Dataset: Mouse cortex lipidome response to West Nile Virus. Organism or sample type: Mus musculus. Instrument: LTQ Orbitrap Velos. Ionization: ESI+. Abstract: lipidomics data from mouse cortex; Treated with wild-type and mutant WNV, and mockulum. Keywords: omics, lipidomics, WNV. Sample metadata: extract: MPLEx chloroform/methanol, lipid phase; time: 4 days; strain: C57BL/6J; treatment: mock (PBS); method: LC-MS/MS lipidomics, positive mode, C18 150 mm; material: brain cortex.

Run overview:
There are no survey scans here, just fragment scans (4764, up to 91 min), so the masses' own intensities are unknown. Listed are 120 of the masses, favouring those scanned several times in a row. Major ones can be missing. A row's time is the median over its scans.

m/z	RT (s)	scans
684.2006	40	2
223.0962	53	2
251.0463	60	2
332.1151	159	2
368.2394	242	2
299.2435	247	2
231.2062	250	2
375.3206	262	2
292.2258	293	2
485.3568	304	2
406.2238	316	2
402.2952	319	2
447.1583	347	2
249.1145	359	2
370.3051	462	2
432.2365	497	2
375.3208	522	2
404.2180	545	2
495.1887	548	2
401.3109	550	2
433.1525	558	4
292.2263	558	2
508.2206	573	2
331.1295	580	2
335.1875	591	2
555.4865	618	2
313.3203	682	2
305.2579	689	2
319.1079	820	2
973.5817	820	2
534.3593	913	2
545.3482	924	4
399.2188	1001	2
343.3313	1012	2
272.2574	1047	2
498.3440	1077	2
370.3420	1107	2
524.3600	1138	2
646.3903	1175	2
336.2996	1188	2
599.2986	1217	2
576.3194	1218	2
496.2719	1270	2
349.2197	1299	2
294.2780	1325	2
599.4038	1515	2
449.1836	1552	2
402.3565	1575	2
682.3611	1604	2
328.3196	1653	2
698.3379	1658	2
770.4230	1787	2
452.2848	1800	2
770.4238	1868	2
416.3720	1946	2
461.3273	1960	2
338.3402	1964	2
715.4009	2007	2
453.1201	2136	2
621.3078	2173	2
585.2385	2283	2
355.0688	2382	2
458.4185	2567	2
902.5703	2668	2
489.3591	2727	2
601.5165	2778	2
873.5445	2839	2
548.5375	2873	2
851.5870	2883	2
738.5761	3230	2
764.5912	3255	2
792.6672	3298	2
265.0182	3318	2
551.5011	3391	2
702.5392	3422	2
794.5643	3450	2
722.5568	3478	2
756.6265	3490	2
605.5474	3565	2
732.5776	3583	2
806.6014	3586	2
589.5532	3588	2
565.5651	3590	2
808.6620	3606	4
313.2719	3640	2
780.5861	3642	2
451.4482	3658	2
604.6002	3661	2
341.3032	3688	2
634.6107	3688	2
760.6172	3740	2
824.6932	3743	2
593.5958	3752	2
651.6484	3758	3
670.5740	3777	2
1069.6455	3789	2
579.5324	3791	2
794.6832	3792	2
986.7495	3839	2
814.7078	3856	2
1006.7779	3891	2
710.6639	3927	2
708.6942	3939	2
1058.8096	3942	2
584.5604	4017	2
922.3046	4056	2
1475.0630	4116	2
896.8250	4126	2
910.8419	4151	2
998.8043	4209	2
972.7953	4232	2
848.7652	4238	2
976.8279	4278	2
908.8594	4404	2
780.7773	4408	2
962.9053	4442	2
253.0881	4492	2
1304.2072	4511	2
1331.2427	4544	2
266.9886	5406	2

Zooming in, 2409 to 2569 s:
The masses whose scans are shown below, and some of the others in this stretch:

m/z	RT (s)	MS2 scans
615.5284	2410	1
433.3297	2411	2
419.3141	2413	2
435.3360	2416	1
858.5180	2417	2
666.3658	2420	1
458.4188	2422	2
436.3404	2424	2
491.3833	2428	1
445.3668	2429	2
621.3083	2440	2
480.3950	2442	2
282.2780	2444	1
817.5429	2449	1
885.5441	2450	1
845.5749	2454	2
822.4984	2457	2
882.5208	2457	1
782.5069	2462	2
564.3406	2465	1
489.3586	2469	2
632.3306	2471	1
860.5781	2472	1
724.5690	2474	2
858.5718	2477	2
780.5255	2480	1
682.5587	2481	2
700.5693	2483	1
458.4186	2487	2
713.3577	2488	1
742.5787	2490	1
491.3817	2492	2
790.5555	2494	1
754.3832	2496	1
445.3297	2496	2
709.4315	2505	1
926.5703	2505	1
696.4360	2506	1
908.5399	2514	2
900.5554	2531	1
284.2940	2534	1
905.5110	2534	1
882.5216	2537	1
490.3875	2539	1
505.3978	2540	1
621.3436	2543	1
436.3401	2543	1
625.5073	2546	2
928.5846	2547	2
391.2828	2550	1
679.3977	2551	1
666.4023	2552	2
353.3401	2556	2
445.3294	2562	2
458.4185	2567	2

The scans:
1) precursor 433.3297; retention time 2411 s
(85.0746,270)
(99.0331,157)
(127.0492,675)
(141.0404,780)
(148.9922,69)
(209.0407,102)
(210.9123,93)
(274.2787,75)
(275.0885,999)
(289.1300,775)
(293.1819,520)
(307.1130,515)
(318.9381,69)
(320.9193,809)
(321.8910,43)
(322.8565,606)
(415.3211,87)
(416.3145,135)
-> Ion formula probably C27H45O4+. Another ion of the same compound would help confirm this. Some main peaks are unassigned, so the spectrum may be mixed.

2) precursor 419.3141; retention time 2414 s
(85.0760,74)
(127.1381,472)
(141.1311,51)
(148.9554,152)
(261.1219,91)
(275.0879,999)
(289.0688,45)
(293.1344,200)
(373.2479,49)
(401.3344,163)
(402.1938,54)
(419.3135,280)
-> Composition C26H43O4+; not identified further. This scan alone may not settle the call. Some main peaks are unassigned, so the spectrum may be mixed.

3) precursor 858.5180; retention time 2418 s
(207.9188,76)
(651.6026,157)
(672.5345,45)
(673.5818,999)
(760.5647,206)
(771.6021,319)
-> Composition C46H78NNaO10P+; not identified further. This scan alone may not settle the call.

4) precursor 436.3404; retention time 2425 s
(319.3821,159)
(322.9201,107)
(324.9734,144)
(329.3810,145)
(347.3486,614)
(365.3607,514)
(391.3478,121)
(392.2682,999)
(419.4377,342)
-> Ion formula probably C26H46NO4+. Some main peaks are unassigned, so the spectrum may be mixed.

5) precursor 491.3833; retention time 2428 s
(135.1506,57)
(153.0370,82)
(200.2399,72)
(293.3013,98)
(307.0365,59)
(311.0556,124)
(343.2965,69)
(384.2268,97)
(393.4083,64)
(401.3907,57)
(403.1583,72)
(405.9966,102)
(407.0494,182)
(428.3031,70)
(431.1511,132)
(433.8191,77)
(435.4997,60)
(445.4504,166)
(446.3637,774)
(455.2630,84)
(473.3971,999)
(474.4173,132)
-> Ion formula probably C29H51N2O4+. This scan alone may not settle the call.

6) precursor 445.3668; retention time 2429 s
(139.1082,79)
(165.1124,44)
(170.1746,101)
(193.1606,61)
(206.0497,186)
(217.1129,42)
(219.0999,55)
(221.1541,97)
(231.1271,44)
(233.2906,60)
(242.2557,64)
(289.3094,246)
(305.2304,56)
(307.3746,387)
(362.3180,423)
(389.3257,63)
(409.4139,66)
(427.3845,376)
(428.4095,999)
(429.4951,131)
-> Ion formula probably C29H49O3+. This scan alone may not settle the call. Some main peaks are unassigned, so the spectrum may be mixed.

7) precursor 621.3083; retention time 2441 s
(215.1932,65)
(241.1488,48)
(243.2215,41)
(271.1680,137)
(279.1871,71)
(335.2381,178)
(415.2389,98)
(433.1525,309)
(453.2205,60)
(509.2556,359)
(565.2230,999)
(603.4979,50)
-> Composition C33H51O7P2+; not identified further. This scan alone may not settle the call.

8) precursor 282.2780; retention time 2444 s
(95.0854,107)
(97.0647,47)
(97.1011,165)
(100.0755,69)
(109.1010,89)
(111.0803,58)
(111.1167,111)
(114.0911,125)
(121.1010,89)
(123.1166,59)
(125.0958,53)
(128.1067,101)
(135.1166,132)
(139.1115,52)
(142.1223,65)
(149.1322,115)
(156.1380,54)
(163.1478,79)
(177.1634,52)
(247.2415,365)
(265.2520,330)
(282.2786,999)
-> Tentatively the lipid FA 18:1 amide (C18H35NO, [M+H]+). (p = 0.51).
Fragment ions:
95.0854: C7H11+
97.0647: C6H9O+
97.1011: C7H13+
100.0755: C5H10NO+
109.1010: C8H13+
111.0803: C7H11O+
111.1167: C8H15+
114.0911: C6H12NO+
121.1010: C9H13+
123.1166: C9H15+
125.0958: C8H13O+
128.1067: C7H14NO+
135.1166: C10H15+
139.1115: C9H15O+
142.1223: C8H16NO+
149.1322: C11H17+
156.1380: C9H18NO+
247.2415: C18H31+
265.2520: C18H33O+
282.2786: C18H36NO+ precursor

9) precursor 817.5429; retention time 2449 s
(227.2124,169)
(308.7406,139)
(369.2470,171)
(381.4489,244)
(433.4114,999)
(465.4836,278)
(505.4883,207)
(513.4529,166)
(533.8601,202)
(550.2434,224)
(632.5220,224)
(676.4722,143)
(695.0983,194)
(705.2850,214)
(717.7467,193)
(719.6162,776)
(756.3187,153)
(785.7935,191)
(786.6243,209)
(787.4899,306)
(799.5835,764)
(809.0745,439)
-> Ion formula probably C48H73N4O7+. Another ion of the same compound would help confirm this.

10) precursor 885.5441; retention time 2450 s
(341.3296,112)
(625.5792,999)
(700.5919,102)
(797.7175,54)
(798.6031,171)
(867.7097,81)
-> Ion C47H82O13P+, likely [M+H]+ of C47H81O13P; structure open. (p = 0.92) Likely class: Glycerophospholipids. This scan alone may not settle the call.

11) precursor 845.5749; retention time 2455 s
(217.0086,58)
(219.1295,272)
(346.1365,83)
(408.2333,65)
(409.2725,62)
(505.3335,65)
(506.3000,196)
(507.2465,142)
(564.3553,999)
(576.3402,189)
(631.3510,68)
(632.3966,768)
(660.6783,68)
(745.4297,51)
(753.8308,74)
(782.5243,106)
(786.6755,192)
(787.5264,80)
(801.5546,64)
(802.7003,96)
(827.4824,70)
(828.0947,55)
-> Tentatively the lipid PC 40:9 (C48H78NO8P, [M+NH4]+). This scan alone may not settle the call. (p = 0.69).
Fragment ions:
408.2333: C29H30NO+
506.3000: C28H45NO5P+
631.3510: C34H52N2O7P+
632.3966: C35H57N2O6P+•
782.5243: C47H75O7P+•
787.5264: C46H76O8P+
801.5546: C46H78N2O7P+

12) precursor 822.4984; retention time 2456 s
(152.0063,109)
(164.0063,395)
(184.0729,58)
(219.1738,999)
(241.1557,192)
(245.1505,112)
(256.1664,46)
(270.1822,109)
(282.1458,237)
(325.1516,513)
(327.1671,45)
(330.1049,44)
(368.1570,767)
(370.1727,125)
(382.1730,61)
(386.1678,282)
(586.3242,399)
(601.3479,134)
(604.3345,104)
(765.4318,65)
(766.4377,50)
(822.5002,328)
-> Ion C48H69N3NaO7+, likely [M+Na]+ of C48H69N3O7; structure open. (p = 0.88).
Fragment ions:
152.0063: C3H3N3NaO3+
164.0063: C4H3N3NaO3+
219.1738: C15H23O+
241.1557: C15H22NaO+
245.1505: C14H22NaO2+
256.1664: C15H23NNaO+
270.1822: C16H25NNaO+
282.1458: C16H21NNaO2+
325.1516: C17H22N2NaO3+
327.1671: C17H24N2NaO3+
330.1049: C14H17N3NaO5+
368.1570: C18H23N3NaO4+
370.1727: C18H25N3NaO4+
382.1730: C19H25N3NaO4+
386.1678: C18H25N3NaO5+
601.3479: C36H50NaO6+
766.4377: C44H61N3NaO7+
822.5002: C48H69N3NaO7+ precursor
Structure candidates for C48H69N3O7 [M+Na]+, most likely first:
CC(C)(C)c1cc(Cn2c(=O)n(Cc3cc(C(C)(C)C)c(O)c(C(C)(C)C)c3)c(=O)n(Cc3cc(C(C)(C)C)c(O)c(C(C)(C)CO)c3)c2=O)cc(C(C)(C)C)c1O (in silico) 7%
CC(C)(C)c1cc(Cn2c(=O)n(Cc3cc(C(C)(C)C)c(O)c(C(C)(C)C)c3)c(=O)n(C(O)c3cc(C(C)(C)C)c(O)c(C(C)(C)C)c3)c2=O)cc(C(C)(C)C)c1O (in silico) 4%
CC(C)(C)c1cc(Cn2c(=O)n(Cc3cc(C(C)(C)C)c(O)c(C(C)(C)C)c3)c(=O)n(Cc3cc(C(C)(C)C)c(O)c(C(C)(C)C)c3O)c2=O)cc(C(C)(C)C)c1O (in silico) 4%
none of these 85%

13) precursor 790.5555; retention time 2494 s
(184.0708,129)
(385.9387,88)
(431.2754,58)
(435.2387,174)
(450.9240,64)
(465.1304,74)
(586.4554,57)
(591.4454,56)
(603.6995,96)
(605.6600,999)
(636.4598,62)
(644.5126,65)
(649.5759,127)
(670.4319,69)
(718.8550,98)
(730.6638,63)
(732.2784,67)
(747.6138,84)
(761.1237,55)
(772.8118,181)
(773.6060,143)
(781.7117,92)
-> Ion formula probably C42H81NO10P+.

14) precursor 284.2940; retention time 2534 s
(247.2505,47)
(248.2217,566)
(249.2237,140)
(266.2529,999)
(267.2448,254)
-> Ion formula probably C18H38NO+. Some main peaks are unassigned, so the spectrum may be mixed.

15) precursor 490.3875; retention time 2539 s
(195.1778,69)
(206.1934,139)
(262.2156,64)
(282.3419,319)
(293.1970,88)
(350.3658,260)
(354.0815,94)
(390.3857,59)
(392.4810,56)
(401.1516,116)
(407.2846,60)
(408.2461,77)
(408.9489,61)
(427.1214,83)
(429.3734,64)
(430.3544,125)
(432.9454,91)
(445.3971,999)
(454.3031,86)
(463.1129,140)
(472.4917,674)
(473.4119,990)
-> Ion formula probably C30H52NO4+. Some main peaks are unassigned, so the spectrum may be mixed.

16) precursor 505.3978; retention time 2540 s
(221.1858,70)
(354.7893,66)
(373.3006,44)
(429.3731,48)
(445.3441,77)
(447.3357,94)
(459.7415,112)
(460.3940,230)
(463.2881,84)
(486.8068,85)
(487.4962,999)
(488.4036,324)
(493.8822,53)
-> Ion formula probably C30H53N2O4+. This scan alone may not settle the call.

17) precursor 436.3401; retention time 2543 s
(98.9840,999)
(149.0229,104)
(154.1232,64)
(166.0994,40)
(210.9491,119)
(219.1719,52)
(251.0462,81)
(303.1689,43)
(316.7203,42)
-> Ion formula probably C26H46NO4+. Some main peaks are unassigned, so the spectrum may be mixed.

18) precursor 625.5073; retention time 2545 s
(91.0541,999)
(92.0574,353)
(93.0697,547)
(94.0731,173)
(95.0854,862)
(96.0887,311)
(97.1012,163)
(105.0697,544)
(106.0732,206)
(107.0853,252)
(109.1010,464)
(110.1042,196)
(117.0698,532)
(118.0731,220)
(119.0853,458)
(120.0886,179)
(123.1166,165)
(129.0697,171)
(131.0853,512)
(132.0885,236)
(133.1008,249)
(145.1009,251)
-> By mass alone: 145.1009 C11H13+, 133.1008 C10H13+, 131.0853 C10H11+, 129.0697 C10H9+, 123.1166 C9H15+, 119.0853 C9H11+, 117.0698 C9H9+, 109.1010 C8H13+, 107.0853 C8H11+, 105.0697 C8H9+, 97.1012 C7H13+, 95.0854 C7H11+, 93.0697 C7H9+, 91.0541 C7H7+. Commonly read as 91.0541 (benzyl or tropylium), though other structures fit.

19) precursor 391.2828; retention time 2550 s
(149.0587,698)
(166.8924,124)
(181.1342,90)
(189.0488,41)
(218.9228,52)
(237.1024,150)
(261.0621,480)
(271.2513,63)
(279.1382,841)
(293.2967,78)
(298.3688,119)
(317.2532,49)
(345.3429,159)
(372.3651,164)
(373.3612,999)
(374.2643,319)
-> Ion formula probably C24H39O4+. This scan alone may not settle the call. Some main peaks are unassigned, so the spectrum may be mixed.

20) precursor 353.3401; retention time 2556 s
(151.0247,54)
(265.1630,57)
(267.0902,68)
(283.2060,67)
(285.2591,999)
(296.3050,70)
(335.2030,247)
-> Composition C23H45O2+; not identified further. This scan alone may not settle the call.

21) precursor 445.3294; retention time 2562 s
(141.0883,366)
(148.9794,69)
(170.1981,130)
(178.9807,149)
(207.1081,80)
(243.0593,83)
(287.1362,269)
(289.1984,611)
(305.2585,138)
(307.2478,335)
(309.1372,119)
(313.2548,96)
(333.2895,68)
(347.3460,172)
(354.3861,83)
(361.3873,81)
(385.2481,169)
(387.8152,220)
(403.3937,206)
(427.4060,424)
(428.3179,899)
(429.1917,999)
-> Ion formula probably C28H45O4+. This scan alone may not settle the call. Some main peaks are unassigned, so the spectrum may be mixed.

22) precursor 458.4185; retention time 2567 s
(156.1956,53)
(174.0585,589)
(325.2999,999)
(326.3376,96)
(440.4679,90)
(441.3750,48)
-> Composition C27H56NO4+; not identified further. This scan alone may not settle the call.

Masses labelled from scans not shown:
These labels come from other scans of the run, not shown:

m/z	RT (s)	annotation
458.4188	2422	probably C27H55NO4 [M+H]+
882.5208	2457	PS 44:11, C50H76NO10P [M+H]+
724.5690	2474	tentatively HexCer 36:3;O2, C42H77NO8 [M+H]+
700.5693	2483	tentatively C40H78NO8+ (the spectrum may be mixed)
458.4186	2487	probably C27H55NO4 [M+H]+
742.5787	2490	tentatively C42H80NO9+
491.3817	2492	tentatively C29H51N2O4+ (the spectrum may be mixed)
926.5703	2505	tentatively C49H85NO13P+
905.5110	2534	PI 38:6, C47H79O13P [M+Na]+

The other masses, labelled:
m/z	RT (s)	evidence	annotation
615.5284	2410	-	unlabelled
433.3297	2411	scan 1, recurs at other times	tentatively C27H45O4+ (the spectrum may be mixed) (perhaps background, or a peak's tail)
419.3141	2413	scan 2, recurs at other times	probably C26H43O4+ (the spectrum may be mixed) (perhaps background, or a peak's tail)
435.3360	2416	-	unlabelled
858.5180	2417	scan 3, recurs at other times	probably C46H78NNaO10P+ (perhaps background, or a peak's tail)
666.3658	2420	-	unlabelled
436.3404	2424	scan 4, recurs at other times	tentatively C26H46NO4+ (the spectrum may be mixed) (perhaps background, or a peak's tail)
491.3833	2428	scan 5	tentatively C29H51N2O4+
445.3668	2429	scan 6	tentatively C29H49O3+ (the spectrum may be mixed)
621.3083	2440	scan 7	probably C33H51O7P2+
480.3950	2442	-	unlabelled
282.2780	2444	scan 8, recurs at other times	tentatively FA 18:1 amide, C18H35NO [M+H]+, usually a lab contaminant (perhaps background, or a peak's tail)
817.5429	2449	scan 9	tentatively C48H73N4O7+
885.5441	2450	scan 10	probably C47H81O13P [M+H]+
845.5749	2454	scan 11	tentatively PC 40:9, C48H78NO8P [M+NH4]+
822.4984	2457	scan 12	probably C48H69N3O7 [M+Na]+
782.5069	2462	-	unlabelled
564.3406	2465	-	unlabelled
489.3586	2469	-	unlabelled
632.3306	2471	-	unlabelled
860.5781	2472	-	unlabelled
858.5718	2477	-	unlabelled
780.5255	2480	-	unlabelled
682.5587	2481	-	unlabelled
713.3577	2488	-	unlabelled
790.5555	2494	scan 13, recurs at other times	tentatively C42H81NO10P+ (perhaps background, or a peak's tail)
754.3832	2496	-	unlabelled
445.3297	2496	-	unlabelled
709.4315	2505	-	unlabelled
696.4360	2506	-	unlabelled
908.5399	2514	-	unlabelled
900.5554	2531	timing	probably [M+NH4]+ of the molecule that gives 905.5110 (PI 38:6)
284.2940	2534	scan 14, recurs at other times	tentatively C18H38NO+ (the spectrum may be mixed) (perhaps background, or a peak's tail)
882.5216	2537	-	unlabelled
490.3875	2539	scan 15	tentatively C30H52NO4+ (the spectrum may be mixed)
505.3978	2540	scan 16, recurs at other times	tentatively C30H53N2O4+ (perhaps background, or a peak's tail)
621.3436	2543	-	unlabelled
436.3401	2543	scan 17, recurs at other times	tentatively C26H46NO4+ (the spectrum may be mixed) (perhaps background, or a peak's tail)
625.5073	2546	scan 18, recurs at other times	unlabelled (perhaps background, or a peak's tail)
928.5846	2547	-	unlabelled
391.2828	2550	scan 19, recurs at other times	tentatively C24H39O4+ (the spectrum may be mixed) (perhaps background, or a peak's tail)
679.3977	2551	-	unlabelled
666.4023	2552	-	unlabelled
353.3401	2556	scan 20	probably C23H45O2+
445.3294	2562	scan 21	tentatively C28H45O4+ (the spectrum may be mixed)
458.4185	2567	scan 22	probably C27H56NO4+

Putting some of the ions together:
- At 2534 s, 2 masses probably come from one molecule, PI 38:6 (C47H79O13P): 905.5110 [M+Na]+ and 900.5554 [M+NH4]+.